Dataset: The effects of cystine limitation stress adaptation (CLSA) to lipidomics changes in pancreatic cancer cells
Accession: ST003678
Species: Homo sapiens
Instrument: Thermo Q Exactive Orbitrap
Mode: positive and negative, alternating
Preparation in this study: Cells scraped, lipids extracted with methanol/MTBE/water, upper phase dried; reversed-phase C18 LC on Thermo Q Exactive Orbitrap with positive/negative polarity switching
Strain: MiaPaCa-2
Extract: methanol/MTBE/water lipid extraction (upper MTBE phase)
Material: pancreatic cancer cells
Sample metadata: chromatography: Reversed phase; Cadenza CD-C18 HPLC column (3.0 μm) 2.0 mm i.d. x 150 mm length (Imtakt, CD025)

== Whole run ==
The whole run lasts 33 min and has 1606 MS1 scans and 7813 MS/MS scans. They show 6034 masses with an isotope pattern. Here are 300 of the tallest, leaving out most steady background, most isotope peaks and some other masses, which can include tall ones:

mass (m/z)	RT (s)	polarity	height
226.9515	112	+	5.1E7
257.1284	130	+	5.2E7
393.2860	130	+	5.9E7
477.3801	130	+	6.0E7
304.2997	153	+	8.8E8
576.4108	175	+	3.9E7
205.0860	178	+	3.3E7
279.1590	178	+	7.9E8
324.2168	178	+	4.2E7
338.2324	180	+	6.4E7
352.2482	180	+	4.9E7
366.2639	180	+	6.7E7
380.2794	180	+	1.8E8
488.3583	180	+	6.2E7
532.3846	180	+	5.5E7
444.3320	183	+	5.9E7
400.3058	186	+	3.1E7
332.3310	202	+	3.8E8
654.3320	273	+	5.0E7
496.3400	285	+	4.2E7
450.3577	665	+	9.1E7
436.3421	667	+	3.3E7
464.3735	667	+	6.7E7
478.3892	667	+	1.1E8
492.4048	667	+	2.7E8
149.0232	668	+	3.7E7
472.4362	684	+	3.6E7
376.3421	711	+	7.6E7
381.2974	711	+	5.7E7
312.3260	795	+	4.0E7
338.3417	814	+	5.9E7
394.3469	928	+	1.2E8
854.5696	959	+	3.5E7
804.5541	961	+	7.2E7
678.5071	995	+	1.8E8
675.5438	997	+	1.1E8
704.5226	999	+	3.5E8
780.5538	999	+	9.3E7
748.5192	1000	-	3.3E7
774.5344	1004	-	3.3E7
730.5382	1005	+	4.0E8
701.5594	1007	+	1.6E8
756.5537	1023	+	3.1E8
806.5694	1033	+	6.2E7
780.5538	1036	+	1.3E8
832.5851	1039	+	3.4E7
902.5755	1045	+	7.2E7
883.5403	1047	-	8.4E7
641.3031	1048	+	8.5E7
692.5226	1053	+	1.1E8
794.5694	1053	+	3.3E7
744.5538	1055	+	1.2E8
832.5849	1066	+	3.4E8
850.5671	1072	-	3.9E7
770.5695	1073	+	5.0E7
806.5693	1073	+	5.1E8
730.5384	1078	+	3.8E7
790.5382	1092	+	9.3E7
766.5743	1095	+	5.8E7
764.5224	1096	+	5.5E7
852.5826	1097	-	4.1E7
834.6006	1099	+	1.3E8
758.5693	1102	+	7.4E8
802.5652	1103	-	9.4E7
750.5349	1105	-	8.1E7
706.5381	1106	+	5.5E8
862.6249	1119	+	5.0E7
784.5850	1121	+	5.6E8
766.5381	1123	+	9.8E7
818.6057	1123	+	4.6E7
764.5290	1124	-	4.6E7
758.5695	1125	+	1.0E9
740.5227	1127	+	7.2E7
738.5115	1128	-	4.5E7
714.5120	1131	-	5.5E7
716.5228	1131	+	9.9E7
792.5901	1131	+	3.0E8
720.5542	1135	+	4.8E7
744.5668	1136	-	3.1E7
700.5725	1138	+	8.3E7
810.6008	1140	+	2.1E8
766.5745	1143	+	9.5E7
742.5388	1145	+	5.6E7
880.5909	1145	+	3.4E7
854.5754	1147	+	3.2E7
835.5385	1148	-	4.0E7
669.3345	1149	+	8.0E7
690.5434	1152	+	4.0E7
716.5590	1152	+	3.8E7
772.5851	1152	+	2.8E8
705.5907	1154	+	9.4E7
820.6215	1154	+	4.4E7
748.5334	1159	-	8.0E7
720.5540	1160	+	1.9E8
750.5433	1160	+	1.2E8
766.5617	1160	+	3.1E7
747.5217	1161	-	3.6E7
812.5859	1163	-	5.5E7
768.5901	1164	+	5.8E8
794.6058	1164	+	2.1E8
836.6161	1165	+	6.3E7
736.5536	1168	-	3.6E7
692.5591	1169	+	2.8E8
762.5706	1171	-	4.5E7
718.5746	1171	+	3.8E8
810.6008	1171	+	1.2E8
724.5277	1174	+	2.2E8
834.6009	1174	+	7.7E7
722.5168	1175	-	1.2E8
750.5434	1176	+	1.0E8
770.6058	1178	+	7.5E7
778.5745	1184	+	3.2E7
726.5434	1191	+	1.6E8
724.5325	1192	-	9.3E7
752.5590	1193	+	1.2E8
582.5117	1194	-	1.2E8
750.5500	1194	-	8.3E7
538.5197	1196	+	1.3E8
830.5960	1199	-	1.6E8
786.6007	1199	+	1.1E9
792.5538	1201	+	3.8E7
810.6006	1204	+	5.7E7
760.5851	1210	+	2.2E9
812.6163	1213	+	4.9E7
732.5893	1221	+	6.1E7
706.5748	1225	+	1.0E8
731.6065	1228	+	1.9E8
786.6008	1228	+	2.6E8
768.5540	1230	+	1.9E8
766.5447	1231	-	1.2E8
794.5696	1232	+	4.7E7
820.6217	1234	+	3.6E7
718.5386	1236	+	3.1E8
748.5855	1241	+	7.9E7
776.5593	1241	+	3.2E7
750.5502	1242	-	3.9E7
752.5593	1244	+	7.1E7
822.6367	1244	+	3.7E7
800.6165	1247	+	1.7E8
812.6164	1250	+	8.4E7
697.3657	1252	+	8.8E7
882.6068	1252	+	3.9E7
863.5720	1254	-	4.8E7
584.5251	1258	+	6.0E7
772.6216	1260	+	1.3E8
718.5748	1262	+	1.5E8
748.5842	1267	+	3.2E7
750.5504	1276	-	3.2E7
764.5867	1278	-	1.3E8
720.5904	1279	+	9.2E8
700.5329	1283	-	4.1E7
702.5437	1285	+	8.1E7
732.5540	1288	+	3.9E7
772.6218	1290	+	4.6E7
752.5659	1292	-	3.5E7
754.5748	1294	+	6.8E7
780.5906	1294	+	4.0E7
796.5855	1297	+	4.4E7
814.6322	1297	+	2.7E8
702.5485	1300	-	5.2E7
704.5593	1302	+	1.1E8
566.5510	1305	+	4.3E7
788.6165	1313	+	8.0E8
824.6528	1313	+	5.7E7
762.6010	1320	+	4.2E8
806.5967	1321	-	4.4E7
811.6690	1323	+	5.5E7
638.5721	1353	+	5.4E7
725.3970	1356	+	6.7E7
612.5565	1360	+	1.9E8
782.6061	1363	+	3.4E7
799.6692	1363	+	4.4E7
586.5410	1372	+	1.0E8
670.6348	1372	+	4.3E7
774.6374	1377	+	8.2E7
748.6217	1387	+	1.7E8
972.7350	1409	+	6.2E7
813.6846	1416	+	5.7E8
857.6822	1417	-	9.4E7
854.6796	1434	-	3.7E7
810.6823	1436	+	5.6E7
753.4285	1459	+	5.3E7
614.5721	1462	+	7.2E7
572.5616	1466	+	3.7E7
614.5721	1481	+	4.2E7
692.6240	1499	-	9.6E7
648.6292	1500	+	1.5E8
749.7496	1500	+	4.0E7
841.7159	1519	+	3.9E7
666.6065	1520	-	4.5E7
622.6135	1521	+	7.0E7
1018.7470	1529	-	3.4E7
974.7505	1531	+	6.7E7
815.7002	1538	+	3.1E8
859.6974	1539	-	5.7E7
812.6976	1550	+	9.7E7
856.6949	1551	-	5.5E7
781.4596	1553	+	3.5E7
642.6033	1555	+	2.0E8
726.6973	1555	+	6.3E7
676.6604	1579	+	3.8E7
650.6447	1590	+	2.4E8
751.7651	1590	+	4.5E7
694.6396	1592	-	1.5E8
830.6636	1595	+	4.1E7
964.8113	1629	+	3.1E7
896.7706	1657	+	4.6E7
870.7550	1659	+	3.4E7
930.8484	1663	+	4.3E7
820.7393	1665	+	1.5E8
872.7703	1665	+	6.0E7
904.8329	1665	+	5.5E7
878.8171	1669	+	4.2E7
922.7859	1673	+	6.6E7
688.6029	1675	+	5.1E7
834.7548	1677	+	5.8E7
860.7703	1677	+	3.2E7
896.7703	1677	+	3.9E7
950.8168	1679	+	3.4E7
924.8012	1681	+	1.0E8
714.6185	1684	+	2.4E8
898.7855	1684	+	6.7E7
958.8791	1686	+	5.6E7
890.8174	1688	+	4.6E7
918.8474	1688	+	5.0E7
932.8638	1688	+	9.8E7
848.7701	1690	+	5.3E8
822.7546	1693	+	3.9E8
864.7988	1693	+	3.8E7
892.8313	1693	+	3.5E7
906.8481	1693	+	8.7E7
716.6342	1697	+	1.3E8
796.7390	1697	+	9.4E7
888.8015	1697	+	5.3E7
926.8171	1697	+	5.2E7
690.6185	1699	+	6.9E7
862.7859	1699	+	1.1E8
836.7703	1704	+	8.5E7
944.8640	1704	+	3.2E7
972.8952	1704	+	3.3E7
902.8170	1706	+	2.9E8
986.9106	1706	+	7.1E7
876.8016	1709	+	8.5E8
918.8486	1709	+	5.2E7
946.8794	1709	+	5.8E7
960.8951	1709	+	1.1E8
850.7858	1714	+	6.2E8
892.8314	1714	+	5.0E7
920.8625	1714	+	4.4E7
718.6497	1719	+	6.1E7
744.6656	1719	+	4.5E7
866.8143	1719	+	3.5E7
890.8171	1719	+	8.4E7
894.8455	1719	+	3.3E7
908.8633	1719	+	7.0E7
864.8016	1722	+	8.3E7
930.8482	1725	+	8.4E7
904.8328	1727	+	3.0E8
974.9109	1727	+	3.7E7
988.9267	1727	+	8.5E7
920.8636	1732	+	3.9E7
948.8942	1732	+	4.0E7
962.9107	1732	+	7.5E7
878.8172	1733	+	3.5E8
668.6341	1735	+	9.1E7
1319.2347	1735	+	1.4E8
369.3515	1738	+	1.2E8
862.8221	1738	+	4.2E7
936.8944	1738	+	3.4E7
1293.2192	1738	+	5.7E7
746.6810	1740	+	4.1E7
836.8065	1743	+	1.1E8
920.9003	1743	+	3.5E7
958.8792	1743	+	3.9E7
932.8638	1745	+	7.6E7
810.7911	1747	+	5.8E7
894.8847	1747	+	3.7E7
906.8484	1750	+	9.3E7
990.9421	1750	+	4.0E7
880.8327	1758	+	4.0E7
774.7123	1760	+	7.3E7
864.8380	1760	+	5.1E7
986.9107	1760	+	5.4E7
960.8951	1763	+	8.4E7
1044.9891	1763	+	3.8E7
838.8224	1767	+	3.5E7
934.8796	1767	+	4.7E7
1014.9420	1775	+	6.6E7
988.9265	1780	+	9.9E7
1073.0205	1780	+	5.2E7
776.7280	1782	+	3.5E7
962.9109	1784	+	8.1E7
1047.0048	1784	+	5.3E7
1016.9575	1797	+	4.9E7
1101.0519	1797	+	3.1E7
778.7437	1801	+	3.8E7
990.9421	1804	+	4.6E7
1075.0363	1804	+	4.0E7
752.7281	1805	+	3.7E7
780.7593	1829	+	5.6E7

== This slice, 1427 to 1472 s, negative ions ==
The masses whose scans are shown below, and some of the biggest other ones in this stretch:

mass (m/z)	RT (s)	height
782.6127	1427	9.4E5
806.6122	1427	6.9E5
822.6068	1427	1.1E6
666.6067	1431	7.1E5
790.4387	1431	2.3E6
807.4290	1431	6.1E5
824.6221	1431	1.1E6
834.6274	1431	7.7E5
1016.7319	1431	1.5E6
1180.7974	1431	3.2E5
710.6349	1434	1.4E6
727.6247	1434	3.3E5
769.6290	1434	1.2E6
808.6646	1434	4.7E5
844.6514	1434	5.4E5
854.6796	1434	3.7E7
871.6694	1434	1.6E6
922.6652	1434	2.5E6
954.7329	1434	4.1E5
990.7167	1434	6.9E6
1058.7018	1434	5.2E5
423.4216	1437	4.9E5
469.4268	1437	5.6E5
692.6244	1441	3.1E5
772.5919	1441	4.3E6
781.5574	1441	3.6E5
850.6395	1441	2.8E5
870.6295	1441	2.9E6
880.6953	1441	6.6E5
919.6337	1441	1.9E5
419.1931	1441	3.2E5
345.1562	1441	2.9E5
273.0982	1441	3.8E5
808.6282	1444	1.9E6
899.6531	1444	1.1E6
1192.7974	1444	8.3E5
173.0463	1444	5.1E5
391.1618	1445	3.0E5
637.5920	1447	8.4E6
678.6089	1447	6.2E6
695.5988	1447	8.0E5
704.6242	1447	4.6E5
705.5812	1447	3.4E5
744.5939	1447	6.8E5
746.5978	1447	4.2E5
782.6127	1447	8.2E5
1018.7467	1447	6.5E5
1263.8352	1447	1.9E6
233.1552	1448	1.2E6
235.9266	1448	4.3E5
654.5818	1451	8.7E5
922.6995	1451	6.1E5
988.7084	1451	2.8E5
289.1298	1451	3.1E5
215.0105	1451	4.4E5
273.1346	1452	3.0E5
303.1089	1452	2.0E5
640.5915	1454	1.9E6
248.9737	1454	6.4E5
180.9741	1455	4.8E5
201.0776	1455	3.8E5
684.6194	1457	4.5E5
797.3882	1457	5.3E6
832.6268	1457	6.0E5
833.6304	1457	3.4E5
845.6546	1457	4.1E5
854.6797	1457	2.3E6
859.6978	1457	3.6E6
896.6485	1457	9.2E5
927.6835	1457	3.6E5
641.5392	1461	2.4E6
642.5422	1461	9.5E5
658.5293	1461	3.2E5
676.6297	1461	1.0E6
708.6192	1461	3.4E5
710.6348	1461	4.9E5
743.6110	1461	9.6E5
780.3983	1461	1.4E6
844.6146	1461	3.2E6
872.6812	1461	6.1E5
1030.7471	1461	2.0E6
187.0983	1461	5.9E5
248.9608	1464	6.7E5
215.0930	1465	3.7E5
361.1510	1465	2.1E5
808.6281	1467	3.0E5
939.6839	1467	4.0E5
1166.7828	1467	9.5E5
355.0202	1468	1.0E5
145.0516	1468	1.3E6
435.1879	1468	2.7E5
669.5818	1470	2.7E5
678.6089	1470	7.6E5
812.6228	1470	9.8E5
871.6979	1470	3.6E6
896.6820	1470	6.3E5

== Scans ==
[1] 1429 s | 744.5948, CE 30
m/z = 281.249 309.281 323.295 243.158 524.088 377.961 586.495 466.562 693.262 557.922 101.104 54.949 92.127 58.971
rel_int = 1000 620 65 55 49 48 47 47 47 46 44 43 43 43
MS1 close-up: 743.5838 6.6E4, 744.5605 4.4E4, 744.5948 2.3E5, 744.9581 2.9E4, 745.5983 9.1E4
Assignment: Tentative formulas, best first: C49H78NO4- 0.55. The first would be C49H79NO4 as [M-H]-. Under C49H78NO4-: fragments: 323.295 C21H39O2-, 309.281 C20H37O2-, 281.249 C18H33O2-.

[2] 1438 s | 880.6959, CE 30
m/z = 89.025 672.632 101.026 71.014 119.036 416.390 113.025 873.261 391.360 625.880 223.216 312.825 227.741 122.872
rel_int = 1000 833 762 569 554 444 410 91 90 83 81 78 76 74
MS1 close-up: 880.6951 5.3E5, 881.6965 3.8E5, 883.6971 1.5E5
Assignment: Fragments with one fitting formula: 71.014 C3H3O2-.

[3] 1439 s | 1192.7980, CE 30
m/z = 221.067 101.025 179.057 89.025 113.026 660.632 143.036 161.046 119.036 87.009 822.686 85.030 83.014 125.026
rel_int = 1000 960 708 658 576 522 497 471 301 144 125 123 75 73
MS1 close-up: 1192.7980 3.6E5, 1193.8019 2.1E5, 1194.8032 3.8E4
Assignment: Tentatively iGb3Cer d18:1/24:1, CCCCCCCCC=CCCCCCCCCCCCCCC(=O)NC(COC1OC(CO)C(OC2OC(CO)C(O)C(OC3OC(CO)C(O)C(O)C3O)C2O)C(O)C1O)C(O)C=CCCCCCCCCCCCCC or a related isomer (C60H111NO18, [M+CH3COO]-). (p = 0.52). Likely class: Sphingolipids.
Peak assignments:
822.686 C49H92NO8-
221.067 C8H13O7-
179.057 C6H11O6-
161.046 C6H9O5-
143.036 C6H7O4-
119.036 C4H7O4-
101.025 C4H5O3-
89.025 C3H5O3-
87.009 C3H3O3-
85.030 C4H5O2-
83.014 C4H3O2-

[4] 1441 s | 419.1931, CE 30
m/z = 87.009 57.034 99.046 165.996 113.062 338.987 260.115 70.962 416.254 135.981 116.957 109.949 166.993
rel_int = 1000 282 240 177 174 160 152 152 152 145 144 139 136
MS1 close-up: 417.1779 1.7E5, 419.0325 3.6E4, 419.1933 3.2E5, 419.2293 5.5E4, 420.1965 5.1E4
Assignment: Tentative composition C19H31O10-. (p = 0.55).
Peak assignments:
113.062 C6H9O2-
99.046 C5H7O2-
87.009 C3H3O3-
57.034 C3H5O-

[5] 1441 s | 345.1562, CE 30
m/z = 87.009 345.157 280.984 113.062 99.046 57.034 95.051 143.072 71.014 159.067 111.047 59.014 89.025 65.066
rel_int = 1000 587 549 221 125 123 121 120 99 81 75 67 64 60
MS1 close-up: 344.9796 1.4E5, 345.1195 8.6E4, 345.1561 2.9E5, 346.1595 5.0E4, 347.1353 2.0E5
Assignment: Tentative composition C16H25O8-. The call may need more than this one scan. (p = 0.62).
Peak assignments:
345.157 C16H25O8- precursor
159.067 C7H11O4-
143.072 C7H11O3-
113.062 C6H9O2-
99.046 C5H7O2-
95.051 C6H7O-
89.025 C3H5O3-
87.009 C3H3O3-
71.014 C3H3O2-
59.014 C2H3O2-
57.034 C3H5O-

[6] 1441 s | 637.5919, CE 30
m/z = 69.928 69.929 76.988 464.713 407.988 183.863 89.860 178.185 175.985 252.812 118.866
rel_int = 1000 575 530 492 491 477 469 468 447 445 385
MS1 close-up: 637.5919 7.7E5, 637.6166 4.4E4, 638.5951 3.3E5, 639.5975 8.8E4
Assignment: Reads as inorganic or metal-containing ion. (p = 0.65)

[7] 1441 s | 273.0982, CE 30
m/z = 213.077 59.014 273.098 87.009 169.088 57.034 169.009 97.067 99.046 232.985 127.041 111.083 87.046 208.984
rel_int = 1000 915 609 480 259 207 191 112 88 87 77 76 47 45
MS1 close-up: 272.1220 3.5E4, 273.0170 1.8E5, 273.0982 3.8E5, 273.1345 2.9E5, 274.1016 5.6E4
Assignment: Ion formula C12H17O7-; adduct and structure open. (p = 0.99).
Peak assignments:
273.098 C12H17O7- precursor
213.077 C10H13O5- (loss of C2H4O2)
169.088 C9H13O3-
127.041 C6H7O3-
97.067 C6H9O-
87.046 C4H7O2-
87.009 C3H3O3-
59.014 C2H3O2-
57.034 C3H5O-

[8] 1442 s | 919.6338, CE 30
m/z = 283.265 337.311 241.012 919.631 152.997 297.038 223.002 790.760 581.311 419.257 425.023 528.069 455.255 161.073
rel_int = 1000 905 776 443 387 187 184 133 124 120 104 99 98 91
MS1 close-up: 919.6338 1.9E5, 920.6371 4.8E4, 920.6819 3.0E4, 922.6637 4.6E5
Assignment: C49H92O13P-; most likely C49H93O13P as [M-H]-. No structure assigned. (p = 0.97).
Peak assignments:
919.631 C49H92O13P- precursor
581.311 C27H50O11P-
419.257 C21H40O6P-
337.311 C22H41O2-
297.038 C9H14O9P-
283.265 C18H35O2-
241.012 C6H10O8P-
223.002 C6H8O7P-
152.997 C3H6O5P-

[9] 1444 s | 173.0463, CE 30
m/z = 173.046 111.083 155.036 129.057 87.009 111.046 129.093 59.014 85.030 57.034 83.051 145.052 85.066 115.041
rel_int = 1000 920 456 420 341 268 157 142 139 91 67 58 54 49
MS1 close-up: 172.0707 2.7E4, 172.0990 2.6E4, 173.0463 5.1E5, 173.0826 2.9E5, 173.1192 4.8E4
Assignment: Ion formula C7H9O5-; adduct and structure open. (p = 0.91).
Peak assignments:
173.046 C7H9O5- precursor
155.036 C7H7O4- (loss of H2O)
145.052 C6H9O4- (loss of CO)
129.057 C6H9O3- (loss of CO2)
115.041 C5H7O3- (loss of C2H2O2)
111.046 C6H7O2- (loss of CH2O3)
87.009 C3H3O3- (loss of C4H6O2)
85.066 C5H9O- (loss of C2O4)
85.030 C4H5O2- (loss of C3H4O3)
83.051 C5H7O- (loss of C2H2O4)
59.014 C2H3O2-
57.034 C3H5O-

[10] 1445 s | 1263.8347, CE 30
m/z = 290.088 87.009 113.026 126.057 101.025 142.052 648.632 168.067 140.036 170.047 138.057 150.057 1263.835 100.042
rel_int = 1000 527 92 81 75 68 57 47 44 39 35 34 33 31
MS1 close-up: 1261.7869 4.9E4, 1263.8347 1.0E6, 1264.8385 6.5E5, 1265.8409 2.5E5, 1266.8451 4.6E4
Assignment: C65H119N2O21-; most likely C65H120N2O21 as [M-H]-. No structure assigned. (p = 0.91).
Peak assignments:
1263.835 C65H119N2O21- precursor
290.088 C11H16NO8-
168.067 C8H10NO3-
142.052 C6H8NO3-
140.036 C6H6NO3-
126.057 C6H8NO2-
113.026 C5H5O3-
101.025 C4H5O3-
87.009 C3H3O3-
Structure candidates for C65H120N2O21 [M-H]-, most likely first:
GM3 d18:1/24:0, CCCCCCCCCCCCCC=CC(O)C(COC1OC(CO)C(OC2OC(CO)C(O)C(OC3(C(=O)O)CC(O)C(NC(C)=O)C(C(O)C(O)CO)O3)C2O)C(O)C1O)NC(=O)CCCCCCCCCCCCCCCCCCCCCCC: 28%
GM3 d20:1/22:0, CCCCCCCCCCCCCCCC=CC(O)C(COC1OC(CO)C(OC2OC(CO)C(O)C(OC3(C(=O)O)CC(O)C(NC(C)=O)C(C(O)C(O)CO)O3)C2O)C(O)C1O)NC(=O)CCCCCCCCCCCCCCCCCCCCC: 10%
something else: 62%

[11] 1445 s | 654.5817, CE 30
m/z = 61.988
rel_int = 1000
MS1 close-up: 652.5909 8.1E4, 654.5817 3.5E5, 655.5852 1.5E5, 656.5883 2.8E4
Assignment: Tentative formulas, best first: C43H76NO3- 0.57.

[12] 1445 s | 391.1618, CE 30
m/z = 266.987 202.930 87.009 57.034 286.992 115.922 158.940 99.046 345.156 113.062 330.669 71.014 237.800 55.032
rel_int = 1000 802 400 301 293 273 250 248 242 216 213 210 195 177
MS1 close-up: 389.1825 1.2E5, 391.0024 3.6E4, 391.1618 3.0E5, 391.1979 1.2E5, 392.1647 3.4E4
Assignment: Precursor loses CH2O2 to 345.156. Fragments with one fitting formula: 87.009 C3H3O3-, 71.014 C3H3O2-, 57.034 C3H5O-.

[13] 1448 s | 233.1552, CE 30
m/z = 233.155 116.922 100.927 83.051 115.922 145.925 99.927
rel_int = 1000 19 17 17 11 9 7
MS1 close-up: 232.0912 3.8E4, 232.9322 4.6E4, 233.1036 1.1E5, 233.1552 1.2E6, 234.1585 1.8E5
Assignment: Ion formula C15H21O2-; adduct and structure open. This scan alone may not settle the call.

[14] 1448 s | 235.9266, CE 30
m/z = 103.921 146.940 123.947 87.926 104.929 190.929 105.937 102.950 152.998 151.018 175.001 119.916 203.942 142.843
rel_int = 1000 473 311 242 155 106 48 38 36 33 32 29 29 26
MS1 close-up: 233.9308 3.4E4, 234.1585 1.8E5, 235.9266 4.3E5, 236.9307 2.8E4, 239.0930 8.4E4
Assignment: Reads as inorganic or metal-containing ion. (p = 0.80)

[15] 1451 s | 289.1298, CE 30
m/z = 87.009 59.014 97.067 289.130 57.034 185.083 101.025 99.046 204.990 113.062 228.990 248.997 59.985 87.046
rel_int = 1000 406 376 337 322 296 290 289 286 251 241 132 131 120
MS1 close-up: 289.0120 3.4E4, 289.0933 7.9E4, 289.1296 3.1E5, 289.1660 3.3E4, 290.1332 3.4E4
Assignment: Tentative composition C13H21O7-. (p = 0.72).
Peak assignments:
289.130 C13H21O7- precursor
185.083 C9H13O4-
101.025 C4H5O3-
97.067 C6H9O-
87.046 C4H7O2-
87.009 C3H3O3-
59.014 C2H3O2-
57.034 C3H5O-

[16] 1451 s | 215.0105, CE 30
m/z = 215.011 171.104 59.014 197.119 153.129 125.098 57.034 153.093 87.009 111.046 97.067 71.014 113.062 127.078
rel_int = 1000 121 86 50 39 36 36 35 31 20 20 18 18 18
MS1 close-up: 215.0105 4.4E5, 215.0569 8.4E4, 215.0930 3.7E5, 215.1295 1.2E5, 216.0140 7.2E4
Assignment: Fragments with one fitting formula: 87.009 C3H3O3-, 71.014 C3H3O2-, 59.014 C2H3O2-, 57.034 C3H5O-. The spectrum may be mixed.

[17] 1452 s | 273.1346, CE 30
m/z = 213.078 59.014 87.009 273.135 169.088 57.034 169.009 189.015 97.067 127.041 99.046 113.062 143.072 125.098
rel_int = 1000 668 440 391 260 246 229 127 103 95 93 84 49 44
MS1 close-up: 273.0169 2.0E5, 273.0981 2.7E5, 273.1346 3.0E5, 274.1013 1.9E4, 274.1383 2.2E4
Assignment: Ion formula C13H21O6-; adduct and structure open. (p = 1.00).
Peak assignments:
273.135 C13H21O6- precursor
213.078 C10H13O5- (loss of C3H8O)
169.088 C9H13O3-
143.072 C7H11O3-
127.041 C6H7O3-
125.098 C8H13O-
113.062 C6H9O2-
99.046 C5H7O2-
97.067 C6H9O-
87.009 C3H3O3-
59.014 C2H3O2-
57.034 C3H5O-

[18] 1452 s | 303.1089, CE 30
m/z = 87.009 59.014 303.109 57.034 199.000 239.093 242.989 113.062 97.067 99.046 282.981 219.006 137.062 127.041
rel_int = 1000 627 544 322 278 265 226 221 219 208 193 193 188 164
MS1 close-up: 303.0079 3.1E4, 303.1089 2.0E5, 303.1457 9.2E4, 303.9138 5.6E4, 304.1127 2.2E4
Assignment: Ion formula C13H19O8-; adduct and structure open. (p = 0.91).
Peak assignments:
303.109 C13H19O8- precursor
239.093 C12H15O5- (loss of CH2O2 + H2O)
137.062 C8H9O2-
113.062 C6H9O2-
97.067 C6H9O-
87.009 C3H3O3-
59.014 C2H3O2-
57.034 C3H5O-

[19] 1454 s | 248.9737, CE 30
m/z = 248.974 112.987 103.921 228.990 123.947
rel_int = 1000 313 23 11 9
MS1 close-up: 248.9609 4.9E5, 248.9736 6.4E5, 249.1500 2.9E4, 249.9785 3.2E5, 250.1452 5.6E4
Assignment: Reads as inorganic or metal-containing ion. (p = 0.65)

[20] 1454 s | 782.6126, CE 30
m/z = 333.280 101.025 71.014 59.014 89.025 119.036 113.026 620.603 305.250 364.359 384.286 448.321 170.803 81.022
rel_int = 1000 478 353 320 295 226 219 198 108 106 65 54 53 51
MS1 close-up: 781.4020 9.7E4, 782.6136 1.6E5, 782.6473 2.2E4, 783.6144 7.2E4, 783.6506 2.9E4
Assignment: Fragments with one fitting formula: 89.025 C3H5O3-, 71.014 C3H3O2-, 59.014 C2H3O2-. Possible markers: 89.025 (lactate).

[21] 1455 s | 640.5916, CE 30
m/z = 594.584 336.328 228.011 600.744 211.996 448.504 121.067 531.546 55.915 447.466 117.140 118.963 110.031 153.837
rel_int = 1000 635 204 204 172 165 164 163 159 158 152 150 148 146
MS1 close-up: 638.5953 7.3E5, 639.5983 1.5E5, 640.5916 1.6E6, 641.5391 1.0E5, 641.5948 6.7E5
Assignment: Tentative composition C39H78NO5-. This scan alone may not settle the call.

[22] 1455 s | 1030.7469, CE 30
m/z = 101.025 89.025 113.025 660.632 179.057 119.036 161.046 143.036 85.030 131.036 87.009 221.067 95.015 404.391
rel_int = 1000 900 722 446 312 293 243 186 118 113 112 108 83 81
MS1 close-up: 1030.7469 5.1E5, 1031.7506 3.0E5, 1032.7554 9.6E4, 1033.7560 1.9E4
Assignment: Fragments with one fitting formula: 89.025 C3H5O3-, 87.009 C3H3O3-, 85.030 C4H5O2-. Possible markers: 89.025 (lactate).

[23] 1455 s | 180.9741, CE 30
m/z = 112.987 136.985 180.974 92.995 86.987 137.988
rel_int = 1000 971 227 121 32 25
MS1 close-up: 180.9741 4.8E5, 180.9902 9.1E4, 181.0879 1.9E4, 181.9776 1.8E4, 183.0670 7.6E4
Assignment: Reads as inorganic or metal-containing ion. (p = 0.80)

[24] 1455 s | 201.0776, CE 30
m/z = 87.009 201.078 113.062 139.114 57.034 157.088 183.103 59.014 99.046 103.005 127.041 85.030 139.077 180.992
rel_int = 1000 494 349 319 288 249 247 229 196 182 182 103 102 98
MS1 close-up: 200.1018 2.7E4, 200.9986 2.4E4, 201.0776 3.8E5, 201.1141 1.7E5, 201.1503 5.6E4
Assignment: Tentative composition C9H13O5-. (p = 0.85).
Peak assignments:
201.078 C9H13O5- precursor
157.088 C8H13O3- (loss of CO2)
139.077 C8H11O2- (loss of CH2O3)
127.041 C6H7O3- (loss of C3H6O2)
113.062 C6H9O2- (loss of C3H4O3)
103.005 C3H3O4- (loss of C6H10O)
87.009 C3H3O3-
85.030 C4H5O2-
59.014 C2H3O2-
57.034 C3H5O-

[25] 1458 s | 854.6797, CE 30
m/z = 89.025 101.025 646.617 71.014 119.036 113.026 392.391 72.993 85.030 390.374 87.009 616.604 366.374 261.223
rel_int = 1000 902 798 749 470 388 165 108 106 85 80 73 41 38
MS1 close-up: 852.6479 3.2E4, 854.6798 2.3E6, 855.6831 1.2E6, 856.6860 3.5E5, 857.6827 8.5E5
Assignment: Fragments with one fitting formula: 89.025 C3H5O3-, 87.009 C3H3O3-, 85.030 C4H5O2-, 72.993 C2HO3-, 71.014 C3H3O2-. Possible markers: 89.025 (lactate).

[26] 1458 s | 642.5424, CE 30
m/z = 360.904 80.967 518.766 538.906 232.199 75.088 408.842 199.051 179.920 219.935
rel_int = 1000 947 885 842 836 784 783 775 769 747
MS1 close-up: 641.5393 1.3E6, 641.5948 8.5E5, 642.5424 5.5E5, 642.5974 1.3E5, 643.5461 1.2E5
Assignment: Reads as inorganic or metal-containing ion. (p = 0.65)

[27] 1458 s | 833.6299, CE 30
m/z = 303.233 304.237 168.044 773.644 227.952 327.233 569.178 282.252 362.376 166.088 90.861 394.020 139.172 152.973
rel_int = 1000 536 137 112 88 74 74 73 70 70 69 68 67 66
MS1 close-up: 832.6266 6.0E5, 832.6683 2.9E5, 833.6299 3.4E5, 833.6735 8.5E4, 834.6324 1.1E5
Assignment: A weak lead: PE O-44:6, C49H88NO7P, [M-H]-. The selected precursor is its M+1 isotope peak. (p = 0.65)

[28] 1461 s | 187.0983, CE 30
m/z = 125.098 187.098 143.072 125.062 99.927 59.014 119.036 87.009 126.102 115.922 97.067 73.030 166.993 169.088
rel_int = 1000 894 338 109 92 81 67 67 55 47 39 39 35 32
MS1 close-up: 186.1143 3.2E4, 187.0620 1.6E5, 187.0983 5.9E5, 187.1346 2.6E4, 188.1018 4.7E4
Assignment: Tentative composition C9H15O4-. The call may need more than this one scan. (p = 0.65).
Peak assignments:
187.098 C9H15O4- precursor
143.072 C7H11O3- (loss of C2H4O)
125.098 C8H13O- (loss of CH2O3)
125.062 C7H9O2- (loss of C2H6O2)
119.036 C4H7O4- (loss of C5H8)
87.009 C3H3O3-
59.014 C2H3O2-

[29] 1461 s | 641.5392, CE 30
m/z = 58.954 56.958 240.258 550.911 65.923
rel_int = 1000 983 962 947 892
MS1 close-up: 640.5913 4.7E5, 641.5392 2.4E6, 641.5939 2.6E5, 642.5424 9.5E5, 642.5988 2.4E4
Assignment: Reads as inorganic or metal-containing ion. (p = 0.65)

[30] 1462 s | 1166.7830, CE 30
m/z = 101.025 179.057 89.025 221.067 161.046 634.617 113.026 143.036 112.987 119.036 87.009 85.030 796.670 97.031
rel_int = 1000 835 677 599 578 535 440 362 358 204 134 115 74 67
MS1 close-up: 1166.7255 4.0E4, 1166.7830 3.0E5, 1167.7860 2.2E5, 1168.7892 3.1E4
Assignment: Tentatively CCCCCCCCCCCCCCC=CC(O)C(COC1OC(COC2OC(CO)C(OC3OC(CO)C(O)C(O)C3O)C(O)C2O)C(O)C(O)C1O)NC(=O)CCCCCCCCCCCCCCCCCCCCC or a related isomer (C59H111NO18, [M+HCOO]-). (p = 0.53). Likely class: Sphingolipids.
Peak assignments:
796.670 C47H90NO8-
221.067 C8H13O7-
179.057 C6H11O6-
161.046 C6H9O5-
143.036 C6H7O4-
119.036 C4H7O4-
101.025 C4H5O3-
97.031 C5H5O2-
89.025 C3H5O3-
87.009 C3H3O3-
85.030 C4H5O2-
Structure candidates for C59H111NO18 [M+HCOO]-, most likely first:
CCCCCCCCCCCCCCC=CC(O)C(COC1OC(COC2OC(CO)C(OC3OC(CO)C(O)C(O)C3O)C(O)C2O)C(O)C(O)C1O)NC(=O)CCCCCCCCCCCCCCCCCCCCC: 15%
CCCCCCCCCCCCCC=CC(O)C(COC1OC(CO)C(OC2OC(CO)C(OC3OC(CO)C(O)C(O)C3O)C(O)C2O)C(O)C1O)NC(=O)CCCCCCCCCCCCCCCCCCCCCC: 5%
CCCCCCCCCCCCCCCCCCCCCC(=O)NC(COC1OC(COC2OC(COC3OC(CO)C(O)C(O)C3O)C(O)C(O)C2O)C(O)C(O)C1O)C(O)C=CCCCCCCCCCCCC(C)C: 4%
CCCCCCCCCCCCCCCCCCCC=CC(O)C(COC1OC(CO)C(OC2OC(CO)C(OC3OC(CO)C(O)C(O)C3O)C(O)C2O)C(O)C1O)NC(=O)CCCCCCCCCCCCCCCC: 4%
something else: 72%

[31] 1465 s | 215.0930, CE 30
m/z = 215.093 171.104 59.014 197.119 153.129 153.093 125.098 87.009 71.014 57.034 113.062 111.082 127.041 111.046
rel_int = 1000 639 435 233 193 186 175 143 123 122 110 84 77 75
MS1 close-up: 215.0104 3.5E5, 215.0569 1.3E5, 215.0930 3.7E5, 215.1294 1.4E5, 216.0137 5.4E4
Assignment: Tentative composition C10H15O5-. (p = 0.84) The spectrum may be mixed.
Peak assignments:
215.093 C10H15O5- precursor
171.104 C9H15O3- (loss of CO2)
153.093 C9H13O2- (loss of CH2O3)
127.041 C6H7O3- (loss of C4H8O2)
125.098 C8H13O- (loss of C2H2O4)
111.082 C7H11O-
111.046 C6H7O2-
87.009 C3H3O3-
71.014 C3H3O2-
59.014 C2H3O2-
57.034 C3H5O-

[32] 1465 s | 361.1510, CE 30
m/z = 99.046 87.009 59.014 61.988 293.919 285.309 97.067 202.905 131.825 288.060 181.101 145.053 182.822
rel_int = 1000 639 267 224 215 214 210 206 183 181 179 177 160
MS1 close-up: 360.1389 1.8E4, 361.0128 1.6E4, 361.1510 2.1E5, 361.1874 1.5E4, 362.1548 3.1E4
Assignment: Fragments with one fitting formula: 87.009 C3H3O3-, 59.014 C2H3O2-.

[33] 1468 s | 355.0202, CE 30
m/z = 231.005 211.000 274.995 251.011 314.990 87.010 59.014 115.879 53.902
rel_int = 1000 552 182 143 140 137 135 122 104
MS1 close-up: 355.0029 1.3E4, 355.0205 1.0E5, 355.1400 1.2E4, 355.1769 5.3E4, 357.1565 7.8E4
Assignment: Fragments with one fitting formula: 87.010 C3H3O3-, 59.014 C2H3O2-.

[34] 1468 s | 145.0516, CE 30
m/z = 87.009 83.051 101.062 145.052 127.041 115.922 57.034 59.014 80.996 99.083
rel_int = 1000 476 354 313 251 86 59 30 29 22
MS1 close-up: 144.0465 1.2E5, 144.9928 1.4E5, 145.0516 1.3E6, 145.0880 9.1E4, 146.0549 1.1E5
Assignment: Tentative composition C6H9O4-. (p = 0.90).
Peak assignments:
145.052 C6H9O4- precursor
127.041 C6H7O3- (loss of H2O)
101.062 C5H9O2- (loss of CO2)
87.009 C3H3O3- (loss of C3H6O)
83.051 C5H7O- (loss of CH2O3)
57.034 C3H5O- (loss of C3H4O3)

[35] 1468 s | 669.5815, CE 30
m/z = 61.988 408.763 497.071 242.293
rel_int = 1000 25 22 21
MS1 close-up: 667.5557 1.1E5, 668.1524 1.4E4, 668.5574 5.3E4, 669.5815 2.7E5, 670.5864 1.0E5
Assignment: Tentative formulas, best first: C39H77N2O6- 0.19.

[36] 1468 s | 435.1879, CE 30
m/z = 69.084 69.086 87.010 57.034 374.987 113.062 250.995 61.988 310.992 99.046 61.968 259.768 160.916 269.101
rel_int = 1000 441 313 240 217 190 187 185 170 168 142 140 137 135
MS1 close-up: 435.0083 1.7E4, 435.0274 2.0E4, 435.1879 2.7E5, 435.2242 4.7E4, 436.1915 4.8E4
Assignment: Fragments with one fitting formula: 87.010 C3H3O3-, 57.034 C3H5O-.

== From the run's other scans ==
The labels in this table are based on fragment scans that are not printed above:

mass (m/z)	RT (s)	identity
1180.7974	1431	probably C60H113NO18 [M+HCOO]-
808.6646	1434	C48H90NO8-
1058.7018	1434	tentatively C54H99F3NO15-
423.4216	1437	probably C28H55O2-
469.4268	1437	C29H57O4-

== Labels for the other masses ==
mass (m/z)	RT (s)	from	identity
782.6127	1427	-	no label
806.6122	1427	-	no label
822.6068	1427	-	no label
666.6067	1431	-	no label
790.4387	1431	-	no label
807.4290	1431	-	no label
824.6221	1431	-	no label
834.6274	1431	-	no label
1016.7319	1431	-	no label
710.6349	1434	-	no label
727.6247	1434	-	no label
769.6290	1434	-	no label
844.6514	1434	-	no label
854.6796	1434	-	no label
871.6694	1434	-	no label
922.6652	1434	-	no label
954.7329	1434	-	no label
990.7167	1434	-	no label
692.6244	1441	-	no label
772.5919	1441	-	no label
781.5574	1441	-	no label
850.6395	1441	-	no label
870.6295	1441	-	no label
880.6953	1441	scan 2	no label
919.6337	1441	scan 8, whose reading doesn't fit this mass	no label
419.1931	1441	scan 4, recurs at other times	tentatively C19H31O10- (perhaps background, or a peak's tail)
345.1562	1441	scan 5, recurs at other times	tentatively C16H25O8- (perhaps background, or a peak's tail)
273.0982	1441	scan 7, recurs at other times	C12H17O7- (perhaps background, or a peak's tail)
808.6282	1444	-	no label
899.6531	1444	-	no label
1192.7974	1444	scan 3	tentatively iGb3Cer d18:1/24:1 or an isomer, C60H111NO18 [M+CH3COO]-
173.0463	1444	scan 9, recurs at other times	C7H9O5- (perhaps background, or a peak's tail)
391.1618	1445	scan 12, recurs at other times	no label (perhaps background, or a peak's tail)
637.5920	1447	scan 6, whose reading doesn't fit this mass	no label
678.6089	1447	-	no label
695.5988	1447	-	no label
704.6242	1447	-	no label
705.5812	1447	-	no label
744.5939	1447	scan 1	no label
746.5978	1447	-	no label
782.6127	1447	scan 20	no label
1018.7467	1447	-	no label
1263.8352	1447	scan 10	probably C65H120N2O21 [M-H]-
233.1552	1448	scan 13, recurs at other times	probably C15H21O2- (perhaps background, or a peak's tail)
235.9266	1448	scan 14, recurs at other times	probably an inorganic or metal-containing ion (perhaps background, or a peak's tail)
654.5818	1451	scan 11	no label
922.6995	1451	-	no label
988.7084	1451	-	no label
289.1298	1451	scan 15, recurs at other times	tentatively C13H21O7- (perhaps background, or a peak's tail)
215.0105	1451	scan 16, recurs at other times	no label (perhaps background, or a peak's tail)
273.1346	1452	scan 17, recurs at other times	C13H21O6- (perhaps background, or a peak's tail)
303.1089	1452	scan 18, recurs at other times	C13H19O8- (perhaps background, or a peak's tail)
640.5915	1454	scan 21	tentatively C39H78NO5-
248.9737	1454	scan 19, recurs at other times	probably an inorganic or metal-containing ion (perhaps background, or a peak's tail)
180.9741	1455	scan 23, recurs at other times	probably an inorganic or metal-containing ion (perhaps background, or a peak's tail)
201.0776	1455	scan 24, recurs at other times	tentatively C9H13O5- (perhaps background, or a peak's tail)
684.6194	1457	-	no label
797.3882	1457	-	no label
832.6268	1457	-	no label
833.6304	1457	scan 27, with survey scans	probably an isotope peak of 832.6268
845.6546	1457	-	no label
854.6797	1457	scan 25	no label
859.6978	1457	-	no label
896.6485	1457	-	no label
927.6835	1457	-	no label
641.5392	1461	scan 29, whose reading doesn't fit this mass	no label
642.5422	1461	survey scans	probably an isotope peak of 641.5392
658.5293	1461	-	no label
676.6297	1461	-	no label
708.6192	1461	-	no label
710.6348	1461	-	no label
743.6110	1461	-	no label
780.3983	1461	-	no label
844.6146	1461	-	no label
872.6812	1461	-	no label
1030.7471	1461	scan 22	no label
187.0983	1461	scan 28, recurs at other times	tentatively C9H15O4- (perhaps background, or a peak's tail)
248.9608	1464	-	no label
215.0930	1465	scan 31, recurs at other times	tentatively C10H15O5- (the spectrum may be mixed) (perhaps background, or a peak's tail)
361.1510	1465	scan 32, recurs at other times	no label (perhaps background, or a peak's tail)
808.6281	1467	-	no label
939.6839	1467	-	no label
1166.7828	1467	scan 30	tentatively CCCCCCCCCCCCCCC=CC(O)C(COC1OC(COC2OC(CO)C(OC3OC(CO)C(O)C(O)C3O)C(O)C2O)C(O)C(O)C1O)NC(=O)CCCCCCCCCCCCCCCCCCCCC or an isomer, C59H111NO18 [M+HCOO]-
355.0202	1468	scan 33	no label
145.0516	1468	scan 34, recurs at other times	tentatively C6H9O4- (perhaps background, or a peak's tail)
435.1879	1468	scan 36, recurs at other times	no label (perhaps background, or a peak's tail)
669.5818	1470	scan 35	no label
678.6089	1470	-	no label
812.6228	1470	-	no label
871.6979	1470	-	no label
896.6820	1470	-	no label